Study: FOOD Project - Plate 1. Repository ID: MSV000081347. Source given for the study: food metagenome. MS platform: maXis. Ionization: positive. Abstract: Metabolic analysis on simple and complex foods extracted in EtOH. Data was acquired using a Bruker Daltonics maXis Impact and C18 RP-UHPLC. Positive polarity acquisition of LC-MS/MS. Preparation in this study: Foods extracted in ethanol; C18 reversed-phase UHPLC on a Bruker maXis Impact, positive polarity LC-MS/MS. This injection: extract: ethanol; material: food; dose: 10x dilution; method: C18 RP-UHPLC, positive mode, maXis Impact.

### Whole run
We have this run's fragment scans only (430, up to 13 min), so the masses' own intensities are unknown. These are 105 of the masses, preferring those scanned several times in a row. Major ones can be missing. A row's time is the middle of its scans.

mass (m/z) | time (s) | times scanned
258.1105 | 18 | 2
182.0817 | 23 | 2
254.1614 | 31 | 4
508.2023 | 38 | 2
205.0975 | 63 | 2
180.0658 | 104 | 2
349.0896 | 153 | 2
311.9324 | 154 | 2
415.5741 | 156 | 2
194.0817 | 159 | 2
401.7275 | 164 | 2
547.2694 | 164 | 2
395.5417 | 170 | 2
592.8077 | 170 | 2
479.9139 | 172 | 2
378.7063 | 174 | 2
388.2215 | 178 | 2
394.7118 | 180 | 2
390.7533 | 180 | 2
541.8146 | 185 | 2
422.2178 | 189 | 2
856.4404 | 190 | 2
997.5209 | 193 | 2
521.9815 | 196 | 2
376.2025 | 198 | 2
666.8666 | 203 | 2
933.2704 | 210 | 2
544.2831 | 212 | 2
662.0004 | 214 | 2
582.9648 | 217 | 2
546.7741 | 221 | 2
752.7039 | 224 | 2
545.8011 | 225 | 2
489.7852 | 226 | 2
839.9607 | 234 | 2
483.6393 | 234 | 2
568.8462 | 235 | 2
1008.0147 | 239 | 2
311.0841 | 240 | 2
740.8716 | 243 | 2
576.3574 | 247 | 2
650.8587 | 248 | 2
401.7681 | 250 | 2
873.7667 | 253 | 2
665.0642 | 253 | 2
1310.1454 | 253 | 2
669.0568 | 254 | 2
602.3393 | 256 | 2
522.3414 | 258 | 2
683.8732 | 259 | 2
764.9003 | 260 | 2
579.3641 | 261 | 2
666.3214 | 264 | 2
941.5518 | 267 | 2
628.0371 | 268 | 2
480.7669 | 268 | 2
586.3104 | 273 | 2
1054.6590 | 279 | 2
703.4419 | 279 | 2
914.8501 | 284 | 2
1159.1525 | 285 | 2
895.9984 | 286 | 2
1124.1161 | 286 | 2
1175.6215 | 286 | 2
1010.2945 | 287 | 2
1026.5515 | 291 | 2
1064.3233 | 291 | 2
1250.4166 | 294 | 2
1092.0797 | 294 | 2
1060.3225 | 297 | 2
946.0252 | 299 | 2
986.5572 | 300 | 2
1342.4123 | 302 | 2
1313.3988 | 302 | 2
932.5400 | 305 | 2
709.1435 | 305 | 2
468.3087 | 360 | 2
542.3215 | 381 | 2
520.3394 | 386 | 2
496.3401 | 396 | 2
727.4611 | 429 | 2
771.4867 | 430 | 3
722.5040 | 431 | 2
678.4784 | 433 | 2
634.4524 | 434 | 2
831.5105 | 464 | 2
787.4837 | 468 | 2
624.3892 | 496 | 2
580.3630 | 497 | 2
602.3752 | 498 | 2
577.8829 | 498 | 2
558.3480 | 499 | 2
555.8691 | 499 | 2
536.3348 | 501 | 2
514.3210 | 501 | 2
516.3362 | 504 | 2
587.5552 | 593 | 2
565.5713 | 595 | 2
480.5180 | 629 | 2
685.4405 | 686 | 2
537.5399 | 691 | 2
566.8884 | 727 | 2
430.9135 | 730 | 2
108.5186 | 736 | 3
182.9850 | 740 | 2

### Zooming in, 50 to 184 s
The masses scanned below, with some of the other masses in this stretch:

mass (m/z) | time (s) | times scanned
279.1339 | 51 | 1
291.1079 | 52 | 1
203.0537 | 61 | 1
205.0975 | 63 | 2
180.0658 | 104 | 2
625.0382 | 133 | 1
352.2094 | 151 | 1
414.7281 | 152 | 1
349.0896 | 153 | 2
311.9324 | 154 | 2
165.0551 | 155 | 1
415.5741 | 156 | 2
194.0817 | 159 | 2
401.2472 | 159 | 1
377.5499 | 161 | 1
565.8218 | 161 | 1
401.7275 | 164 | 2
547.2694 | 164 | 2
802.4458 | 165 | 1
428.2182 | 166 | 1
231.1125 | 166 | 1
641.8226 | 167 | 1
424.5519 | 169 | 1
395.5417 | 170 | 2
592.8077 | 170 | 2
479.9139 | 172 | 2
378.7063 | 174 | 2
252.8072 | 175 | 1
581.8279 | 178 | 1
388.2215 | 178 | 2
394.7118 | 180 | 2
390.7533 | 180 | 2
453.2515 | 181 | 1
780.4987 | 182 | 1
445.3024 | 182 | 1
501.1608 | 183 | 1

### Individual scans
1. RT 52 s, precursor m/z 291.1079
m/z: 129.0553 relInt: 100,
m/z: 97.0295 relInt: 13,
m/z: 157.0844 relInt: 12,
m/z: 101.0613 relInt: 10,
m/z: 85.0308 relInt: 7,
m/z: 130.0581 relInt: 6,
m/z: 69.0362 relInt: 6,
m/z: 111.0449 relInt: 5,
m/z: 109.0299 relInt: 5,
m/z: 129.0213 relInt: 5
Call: Likely formula C12H18O8 ([M+H]+, ion C12H19O8+).
Possible structures for C12H18O8 [M+H]+ (probability): 2,5-dimethyl-4-hydroxy-3(2H)-furanone beta-glucopyranoside, CC1=C(OC2OC(CO)C(O)C(O)C2O)C(=O)C(C)O1: 0.50 | CC1=C(OC2OC(CO)C(O)C(O)C2O)C(=O)OC1C: 0.07 | CC1=C(OC2OC(CO)C(O)C(O)C2O)OC(C)C1=O: 0.04 | other: 0.39
Peak formulas, by exact mass: m/z 97.0295 C5H5O2+ loss of C7H14O6 | m/z 101.0613 C5H9O2+ loss of C7H10O6 | m/z 109.0299 C6H5O2+ loss of C6H14O6 | m/z 111.0449 C6H7O2+ loss of C6H12O6 | m/z 129.0553 C6H9O3+ loss of C6H10O5

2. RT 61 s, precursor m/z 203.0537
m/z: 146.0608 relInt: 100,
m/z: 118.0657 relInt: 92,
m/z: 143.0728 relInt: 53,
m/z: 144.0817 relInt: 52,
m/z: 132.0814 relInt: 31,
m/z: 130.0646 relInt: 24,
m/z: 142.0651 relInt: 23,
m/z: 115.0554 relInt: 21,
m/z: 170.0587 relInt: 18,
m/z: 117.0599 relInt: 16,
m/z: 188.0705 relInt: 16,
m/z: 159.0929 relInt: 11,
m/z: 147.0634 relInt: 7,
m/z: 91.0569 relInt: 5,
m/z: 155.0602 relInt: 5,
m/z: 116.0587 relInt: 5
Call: Composition C7H8N4NaO2+; not identified further. This ion alone may not settle the call. Much of the strong signal is not assigned to this ion.

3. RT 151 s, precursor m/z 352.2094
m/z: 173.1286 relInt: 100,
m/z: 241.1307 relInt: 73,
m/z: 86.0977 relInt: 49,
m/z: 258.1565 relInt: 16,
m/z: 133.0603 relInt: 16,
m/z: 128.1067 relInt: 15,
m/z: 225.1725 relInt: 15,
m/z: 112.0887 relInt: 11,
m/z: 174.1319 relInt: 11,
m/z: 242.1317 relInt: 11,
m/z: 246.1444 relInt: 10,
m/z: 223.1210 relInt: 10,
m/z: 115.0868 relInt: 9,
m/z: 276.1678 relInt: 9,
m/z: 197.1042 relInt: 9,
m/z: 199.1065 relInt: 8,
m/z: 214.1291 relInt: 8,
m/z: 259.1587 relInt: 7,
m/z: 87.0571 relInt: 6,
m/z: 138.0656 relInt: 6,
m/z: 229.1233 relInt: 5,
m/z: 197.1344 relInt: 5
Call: Small ions: 115.0868 C5H11N2O+, 86.0977 C5H12N+. No formula scored well. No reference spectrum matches.

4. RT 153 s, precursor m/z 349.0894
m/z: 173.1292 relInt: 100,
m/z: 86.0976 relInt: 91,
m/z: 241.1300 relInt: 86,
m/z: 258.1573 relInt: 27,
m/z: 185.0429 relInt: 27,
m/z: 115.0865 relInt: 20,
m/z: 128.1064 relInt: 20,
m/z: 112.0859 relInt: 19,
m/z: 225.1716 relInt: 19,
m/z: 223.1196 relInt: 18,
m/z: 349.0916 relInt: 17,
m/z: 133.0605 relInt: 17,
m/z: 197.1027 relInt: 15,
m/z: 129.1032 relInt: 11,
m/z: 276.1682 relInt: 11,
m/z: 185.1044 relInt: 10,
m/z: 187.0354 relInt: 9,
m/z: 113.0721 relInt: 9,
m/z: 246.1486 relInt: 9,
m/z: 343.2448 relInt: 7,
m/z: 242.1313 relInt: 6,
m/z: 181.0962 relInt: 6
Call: Small ions: 115.0865 C5H11N2O+, 113.0721 C5H9N2O+, 86.0976 C5H12N+. No formula scored well. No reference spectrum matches.

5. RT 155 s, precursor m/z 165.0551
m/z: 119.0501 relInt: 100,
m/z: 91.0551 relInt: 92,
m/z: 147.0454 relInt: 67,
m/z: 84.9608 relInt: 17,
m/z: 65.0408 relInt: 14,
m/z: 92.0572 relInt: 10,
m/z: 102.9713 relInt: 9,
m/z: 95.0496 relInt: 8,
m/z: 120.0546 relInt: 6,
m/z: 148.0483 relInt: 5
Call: Composition C9H9O3+; not identified further. Likely class: Cinnamic acids and derivatives.
Peak formulas, by exact mass: m/z 91.0551 C7H7+ loss of C2H2O3 | m/z 95.0496 C6H7O+ loss of C3H2O2 | m/z 119.0501 C8H7O+ loss of CH2O2 | m/z 147.0454 C9H7O2+ loss of H2O

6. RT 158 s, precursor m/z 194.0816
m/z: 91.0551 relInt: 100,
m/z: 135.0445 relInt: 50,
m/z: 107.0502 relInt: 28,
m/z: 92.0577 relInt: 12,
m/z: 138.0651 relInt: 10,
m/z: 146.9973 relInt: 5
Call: Composition C10H12NO3+; not identified further.
Peak formulas, by exact mass: m/z 91.0551 C7H7+ loss of C3H5NO3 | m/z 107.0502 C7H7O+ loss of C3H5NO2 | m/z 135.0445 C8H7O2+ loss of C2H5NO

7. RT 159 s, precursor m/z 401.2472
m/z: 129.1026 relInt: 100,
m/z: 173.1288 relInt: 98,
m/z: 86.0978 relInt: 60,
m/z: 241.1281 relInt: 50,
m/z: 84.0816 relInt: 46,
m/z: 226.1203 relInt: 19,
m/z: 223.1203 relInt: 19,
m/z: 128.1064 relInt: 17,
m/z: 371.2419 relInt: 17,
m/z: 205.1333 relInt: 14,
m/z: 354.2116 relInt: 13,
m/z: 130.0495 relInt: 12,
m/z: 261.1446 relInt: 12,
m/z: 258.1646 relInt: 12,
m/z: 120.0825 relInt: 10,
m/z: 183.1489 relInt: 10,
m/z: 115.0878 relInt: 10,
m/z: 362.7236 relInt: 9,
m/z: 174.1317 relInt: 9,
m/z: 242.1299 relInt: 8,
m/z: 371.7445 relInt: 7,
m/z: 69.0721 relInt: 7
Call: Small ions: 120.0825 C8H10N+, 115.0878 C5H11N2O+, 86.0978 C5H12N+, 84.0816 C5H10N+. No formula scored well. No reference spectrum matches.

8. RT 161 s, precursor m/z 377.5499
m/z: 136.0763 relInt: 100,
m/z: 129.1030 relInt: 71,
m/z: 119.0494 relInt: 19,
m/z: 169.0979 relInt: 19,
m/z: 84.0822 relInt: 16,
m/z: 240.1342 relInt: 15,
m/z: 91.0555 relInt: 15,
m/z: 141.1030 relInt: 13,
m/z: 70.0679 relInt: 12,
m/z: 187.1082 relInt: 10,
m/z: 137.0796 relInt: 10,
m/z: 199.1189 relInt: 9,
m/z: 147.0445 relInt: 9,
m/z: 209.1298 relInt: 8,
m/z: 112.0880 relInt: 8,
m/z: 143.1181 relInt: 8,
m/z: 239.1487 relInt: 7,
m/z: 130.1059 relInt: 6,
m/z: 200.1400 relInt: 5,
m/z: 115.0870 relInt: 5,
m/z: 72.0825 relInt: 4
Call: Small ions: 91.0555 C7H7+, 84.0822 C5H10N+. No formula scored well. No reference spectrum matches.

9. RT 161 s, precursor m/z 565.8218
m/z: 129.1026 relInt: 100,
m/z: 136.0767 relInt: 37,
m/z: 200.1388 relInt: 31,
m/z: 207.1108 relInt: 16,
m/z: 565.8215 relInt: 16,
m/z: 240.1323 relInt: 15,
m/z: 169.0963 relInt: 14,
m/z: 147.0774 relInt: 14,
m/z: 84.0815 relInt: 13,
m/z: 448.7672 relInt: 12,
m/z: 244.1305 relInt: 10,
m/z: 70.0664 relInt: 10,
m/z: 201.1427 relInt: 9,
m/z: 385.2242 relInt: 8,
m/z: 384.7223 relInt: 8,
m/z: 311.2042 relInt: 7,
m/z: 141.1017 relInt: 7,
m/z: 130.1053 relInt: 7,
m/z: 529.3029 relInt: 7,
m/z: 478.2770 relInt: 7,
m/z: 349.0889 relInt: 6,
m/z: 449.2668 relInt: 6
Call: Small ions: 147.0774 C5H11N2O3+, 84.0815 C5H10N+, 70.0664 C4H8N+. No formula scored well. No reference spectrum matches.

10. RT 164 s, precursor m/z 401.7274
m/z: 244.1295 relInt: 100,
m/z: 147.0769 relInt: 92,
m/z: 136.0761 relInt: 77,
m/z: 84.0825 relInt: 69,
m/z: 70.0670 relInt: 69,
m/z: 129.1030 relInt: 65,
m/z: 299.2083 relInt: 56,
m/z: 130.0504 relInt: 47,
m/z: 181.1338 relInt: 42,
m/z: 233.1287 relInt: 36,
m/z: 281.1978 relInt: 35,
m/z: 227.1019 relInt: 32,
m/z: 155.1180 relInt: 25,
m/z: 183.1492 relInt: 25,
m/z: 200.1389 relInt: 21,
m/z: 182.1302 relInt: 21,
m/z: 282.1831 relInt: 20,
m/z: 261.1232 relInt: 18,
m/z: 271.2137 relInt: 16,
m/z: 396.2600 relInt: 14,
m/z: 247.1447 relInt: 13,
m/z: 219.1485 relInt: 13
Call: Small ions: 147.0769 C5H11N2O3+, 130.0504 C5H8NO3+. No formula scored well. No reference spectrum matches.

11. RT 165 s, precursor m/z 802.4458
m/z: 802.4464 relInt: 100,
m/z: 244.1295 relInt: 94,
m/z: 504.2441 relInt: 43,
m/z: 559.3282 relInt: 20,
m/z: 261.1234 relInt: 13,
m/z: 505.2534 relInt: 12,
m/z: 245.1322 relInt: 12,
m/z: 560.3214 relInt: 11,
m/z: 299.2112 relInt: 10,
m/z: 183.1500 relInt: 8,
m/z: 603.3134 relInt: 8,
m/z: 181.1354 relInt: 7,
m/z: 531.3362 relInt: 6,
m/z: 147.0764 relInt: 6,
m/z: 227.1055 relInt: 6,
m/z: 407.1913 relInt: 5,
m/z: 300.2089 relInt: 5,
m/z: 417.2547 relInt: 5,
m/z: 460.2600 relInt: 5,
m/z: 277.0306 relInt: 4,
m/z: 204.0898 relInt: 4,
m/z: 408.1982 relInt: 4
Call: [M+H]+ of C38H59N9O10; a weak lead is CC(NC(=O)C(N)CCCCN)C(=O)NC(C(=O)N1CCCC1C(=O)NC(Cc1ccc(O)cc1)C(=O)N1CCCC1C(=O)NC(CCC(N)=O)C(=O)O)C(C)C or something close to it.
Peak formulas, by exact mass: m/z 181.1354 C10H17N2O+ | m/z 183.1500 C10H19N2O+ | m/z 204.0898 C9H10N5O+ | m/z 261.1234 C10H13N8O+ | m/z 300.2089 C18H26N3O+ | m/z 802.4464 C38H60N9O10+ precursor

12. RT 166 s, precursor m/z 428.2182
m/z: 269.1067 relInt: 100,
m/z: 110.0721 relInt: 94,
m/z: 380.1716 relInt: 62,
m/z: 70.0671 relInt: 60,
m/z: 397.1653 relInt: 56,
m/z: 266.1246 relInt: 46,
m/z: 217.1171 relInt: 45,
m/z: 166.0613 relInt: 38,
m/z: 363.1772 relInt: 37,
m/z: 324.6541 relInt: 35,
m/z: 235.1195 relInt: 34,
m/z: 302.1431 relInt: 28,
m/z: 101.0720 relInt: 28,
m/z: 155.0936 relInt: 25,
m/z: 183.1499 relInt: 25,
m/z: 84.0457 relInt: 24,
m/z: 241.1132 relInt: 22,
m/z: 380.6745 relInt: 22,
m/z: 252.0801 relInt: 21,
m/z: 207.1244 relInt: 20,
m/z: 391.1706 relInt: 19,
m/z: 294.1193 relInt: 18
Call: Small ions: 101.0720 C4H9N2O+, 84.0457 C4H6NO+. No formula scored well. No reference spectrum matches.

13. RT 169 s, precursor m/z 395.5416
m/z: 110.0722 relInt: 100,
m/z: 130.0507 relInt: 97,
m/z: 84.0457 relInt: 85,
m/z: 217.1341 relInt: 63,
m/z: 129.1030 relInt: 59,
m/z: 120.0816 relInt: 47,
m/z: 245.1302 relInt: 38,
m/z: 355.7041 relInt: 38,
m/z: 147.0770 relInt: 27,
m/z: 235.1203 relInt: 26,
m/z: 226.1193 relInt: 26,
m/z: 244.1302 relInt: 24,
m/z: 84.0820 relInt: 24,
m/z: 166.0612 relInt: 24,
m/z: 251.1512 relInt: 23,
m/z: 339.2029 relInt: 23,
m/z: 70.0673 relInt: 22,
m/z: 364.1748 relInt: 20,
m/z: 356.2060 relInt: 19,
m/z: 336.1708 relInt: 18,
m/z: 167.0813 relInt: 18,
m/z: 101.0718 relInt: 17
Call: Small ions: 147.0770 C5H11N2O3+, 130.0507 C5H8NO3+, 120.0816 C8H10N+, 101.0718 C4H9N2O+, 84.0820 C5H10N+, 84.0457 C4H6NO+. No formula scored well. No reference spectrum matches.

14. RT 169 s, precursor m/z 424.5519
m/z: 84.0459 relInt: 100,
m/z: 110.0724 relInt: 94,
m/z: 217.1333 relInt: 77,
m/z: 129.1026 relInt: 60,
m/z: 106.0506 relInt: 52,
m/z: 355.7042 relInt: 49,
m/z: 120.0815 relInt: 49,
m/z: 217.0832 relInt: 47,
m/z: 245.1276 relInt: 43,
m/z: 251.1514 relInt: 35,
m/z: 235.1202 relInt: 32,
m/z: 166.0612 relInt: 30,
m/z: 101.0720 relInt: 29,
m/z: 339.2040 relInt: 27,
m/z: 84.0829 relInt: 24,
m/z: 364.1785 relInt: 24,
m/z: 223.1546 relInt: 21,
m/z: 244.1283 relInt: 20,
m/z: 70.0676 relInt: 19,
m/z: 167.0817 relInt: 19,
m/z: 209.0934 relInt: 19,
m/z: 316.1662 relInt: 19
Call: Small ions: 120.0815 C8H10N+, 106.0506 C3H8NO3+, 101.0720 C4H9N2O+, 84.0459 C4H6NO+. No formula scored well. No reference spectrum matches.

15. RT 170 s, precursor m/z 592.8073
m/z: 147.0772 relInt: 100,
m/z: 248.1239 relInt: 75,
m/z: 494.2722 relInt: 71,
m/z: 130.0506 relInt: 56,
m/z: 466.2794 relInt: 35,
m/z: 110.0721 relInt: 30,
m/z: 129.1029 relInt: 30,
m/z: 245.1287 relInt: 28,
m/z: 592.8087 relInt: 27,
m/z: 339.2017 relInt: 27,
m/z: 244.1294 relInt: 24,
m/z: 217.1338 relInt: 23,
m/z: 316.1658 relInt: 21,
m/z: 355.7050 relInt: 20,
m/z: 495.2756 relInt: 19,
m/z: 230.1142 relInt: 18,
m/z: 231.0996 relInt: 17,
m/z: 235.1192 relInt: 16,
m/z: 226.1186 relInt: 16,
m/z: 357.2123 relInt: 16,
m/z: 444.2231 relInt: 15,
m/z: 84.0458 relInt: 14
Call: Small ions: 147.0772 C5H11N2O3+, 130.0506 C5H8NO3+, 84.0458 C4H6NO+. No formula scored well. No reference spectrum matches.

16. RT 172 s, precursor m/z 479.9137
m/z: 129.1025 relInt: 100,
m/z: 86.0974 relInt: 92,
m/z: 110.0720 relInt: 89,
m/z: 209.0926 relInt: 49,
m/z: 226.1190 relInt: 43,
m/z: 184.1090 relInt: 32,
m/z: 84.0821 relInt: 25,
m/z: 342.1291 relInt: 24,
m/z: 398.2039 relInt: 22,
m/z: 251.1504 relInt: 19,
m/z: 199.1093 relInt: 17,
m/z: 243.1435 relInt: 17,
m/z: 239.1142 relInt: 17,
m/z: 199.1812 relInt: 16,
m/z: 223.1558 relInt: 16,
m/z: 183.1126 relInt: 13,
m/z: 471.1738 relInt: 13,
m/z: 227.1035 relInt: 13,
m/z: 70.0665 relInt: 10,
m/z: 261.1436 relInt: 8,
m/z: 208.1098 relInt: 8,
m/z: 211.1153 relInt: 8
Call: Small ions: 86.0974 C5H12N+, 84.0821 C5H10N+, 70.0665 C4H8N+. No formula scored well. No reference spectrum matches.

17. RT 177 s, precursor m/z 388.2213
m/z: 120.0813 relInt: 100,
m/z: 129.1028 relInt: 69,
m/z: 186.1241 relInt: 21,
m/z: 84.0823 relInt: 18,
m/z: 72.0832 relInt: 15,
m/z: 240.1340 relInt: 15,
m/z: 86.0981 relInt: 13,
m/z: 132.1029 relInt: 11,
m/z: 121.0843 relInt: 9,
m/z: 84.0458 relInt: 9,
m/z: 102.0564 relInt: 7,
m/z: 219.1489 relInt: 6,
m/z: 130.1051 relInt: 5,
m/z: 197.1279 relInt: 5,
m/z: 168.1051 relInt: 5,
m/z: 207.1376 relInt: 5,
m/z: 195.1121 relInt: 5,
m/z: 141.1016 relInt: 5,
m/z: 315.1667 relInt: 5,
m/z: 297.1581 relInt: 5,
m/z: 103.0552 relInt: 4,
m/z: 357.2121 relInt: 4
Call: Small ions: 120.0813 C8H10N+, 102.0564 C4H8NO2+, 84.0823 C5H10N+, 84.0458 C4H6NO+. No formula scored well. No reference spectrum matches.

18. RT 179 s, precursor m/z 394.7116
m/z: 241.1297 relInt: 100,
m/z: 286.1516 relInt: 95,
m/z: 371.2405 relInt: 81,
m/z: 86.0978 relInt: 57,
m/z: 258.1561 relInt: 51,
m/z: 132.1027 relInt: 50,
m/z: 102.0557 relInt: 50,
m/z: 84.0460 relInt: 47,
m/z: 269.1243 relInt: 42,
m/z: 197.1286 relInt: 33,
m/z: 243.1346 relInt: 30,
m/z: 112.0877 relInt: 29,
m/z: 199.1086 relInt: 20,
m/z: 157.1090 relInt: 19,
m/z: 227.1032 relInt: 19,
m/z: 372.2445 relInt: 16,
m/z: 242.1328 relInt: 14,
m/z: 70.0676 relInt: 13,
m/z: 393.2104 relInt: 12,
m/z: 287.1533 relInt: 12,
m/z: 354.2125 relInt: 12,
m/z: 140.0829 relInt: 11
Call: Small ions: 157.1090 C6H13N4O+, 102.0557 C4H8NO2+, 86.0978 C5H12N+. No formula scored well. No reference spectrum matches.

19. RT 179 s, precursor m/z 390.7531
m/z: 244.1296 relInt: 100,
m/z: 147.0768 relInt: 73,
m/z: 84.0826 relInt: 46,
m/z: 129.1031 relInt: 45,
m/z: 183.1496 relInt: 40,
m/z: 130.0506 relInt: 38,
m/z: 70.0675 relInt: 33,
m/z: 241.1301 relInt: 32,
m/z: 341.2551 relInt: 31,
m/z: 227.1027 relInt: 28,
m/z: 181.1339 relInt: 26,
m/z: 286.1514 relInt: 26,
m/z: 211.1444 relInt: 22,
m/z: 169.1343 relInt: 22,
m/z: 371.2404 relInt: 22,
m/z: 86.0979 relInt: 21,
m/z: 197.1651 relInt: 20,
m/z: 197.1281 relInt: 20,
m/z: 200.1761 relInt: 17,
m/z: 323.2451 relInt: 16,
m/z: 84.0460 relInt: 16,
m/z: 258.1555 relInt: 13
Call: Small ions: 147.0768 C5H11N2O3+, 130.0506 C5H8NO3+, 86.0979 C5H12N+. No formula scored well. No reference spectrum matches.

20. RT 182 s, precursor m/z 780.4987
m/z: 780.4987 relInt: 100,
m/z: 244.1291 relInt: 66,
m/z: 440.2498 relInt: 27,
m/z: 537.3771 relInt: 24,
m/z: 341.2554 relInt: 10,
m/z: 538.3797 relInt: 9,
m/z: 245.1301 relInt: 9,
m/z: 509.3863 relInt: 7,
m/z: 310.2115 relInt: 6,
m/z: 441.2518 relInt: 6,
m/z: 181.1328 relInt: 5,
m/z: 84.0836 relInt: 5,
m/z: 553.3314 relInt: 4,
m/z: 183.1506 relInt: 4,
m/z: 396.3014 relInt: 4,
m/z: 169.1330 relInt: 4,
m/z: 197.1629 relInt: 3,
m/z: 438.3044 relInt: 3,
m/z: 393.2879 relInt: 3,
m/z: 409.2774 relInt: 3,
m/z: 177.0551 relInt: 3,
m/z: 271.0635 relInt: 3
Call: Likely formula C37H65N9O9 ([M+H]+, ion C37H66N9O9+).
Possible structures for C37H65N9O9 [M+H]+ (probability): CC(C)CC(NC(=O)C(NC(=O)C(N)CCCCN)C(C)C)C(=O)N1CCCC1C(=O)NC(C(=O)N1CCCC1C(=O)NC(CCC(N)=O)C(=O)O)C(C)C: 0.48 | other: 0.52
Peak formulas, by exact mass: m/z 177.0551 C10H9O3+ | m/z 183.1506 C10H19N2O+ | m/z 440.2498 C15H34N7O8+ | m/z 553.3314 C21H45N8O9+ | m/z 780.4987 C37H66N9O9+ precursor

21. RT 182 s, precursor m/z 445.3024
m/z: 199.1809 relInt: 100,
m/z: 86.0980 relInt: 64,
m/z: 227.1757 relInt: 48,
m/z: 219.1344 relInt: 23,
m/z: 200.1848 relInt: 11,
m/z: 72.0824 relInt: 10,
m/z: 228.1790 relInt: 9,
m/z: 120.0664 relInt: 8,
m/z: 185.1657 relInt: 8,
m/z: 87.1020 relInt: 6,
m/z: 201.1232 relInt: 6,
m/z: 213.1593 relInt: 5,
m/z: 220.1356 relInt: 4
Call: Likely formula C21H40N4O6 ([M+H]+, ion C21H41N4O6+).
Peak formulas, by exact mass: m/z 86.0980 C5H12N+ | m/z 120.0664 C4H10NO3+ | m/z 185.1657 C10H21N2O+ | m/z 199.1809 C11H23N2O+ | m/z 219.1344 C9H19N2O4+ | m/z 227.1757 C12H23N2O2+

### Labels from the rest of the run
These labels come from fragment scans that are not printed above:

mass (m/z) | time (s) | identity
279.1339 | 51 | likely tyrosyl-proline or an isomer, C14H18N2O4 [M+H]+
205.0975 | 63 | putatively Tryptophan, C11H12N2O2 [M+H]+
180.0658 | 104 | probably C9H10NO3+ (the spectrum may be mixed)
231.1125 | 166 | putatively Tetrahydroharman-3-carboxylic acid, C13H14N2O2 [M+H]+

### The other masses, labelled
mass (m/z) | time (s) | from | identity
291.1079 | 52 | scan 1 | probably C12H18O8 [M+H]+
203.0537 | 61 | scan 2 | probably C7H8N4NaO2+ (the spectrum may be mixed)
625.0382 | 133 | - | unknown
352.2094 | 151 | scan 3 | unknown
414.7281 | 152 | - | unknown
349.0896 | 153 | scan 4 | unknown
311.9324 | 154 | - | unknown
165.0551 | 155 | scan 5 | C9H9O3+
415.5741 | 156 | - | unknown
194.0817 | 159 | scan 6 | C10H12NO3+
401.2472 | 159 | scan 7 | unknown
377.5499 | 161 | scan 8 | unknown
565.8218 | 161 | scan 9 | unknown
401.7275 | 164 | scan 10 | unknown
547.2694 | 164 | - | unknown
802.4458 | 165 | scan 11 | tentatively CC(NC(=O)C(N)CCCCN)C(=O)NC(C(=O)N1CCCC1C(=O)NC(Cc1ccc(O)cc1)C(=O)N1CCCC1C(=O)NC(CCC(N)=O)C(=O)O)C(C)C or an isomer, C38H59N9O10 [M+H]+
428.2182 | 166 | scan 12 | unknown
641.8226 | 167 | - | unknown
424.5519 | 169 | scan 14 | unknown
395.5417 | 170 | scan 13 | unknown
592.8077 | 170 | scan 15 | unknown
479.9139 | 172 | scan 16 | unknown
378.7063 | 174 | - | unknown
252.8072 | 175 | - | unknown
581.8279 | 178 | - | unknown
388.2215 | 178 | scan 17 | unknown
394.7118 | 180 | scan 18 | unknown
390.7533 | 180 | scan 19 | unknown
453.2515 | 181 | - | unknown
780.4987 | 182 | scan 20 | probably C37H65N9O9 [M+H]+
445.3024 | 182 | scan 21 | probably C21H40N4O6 [M+H]+
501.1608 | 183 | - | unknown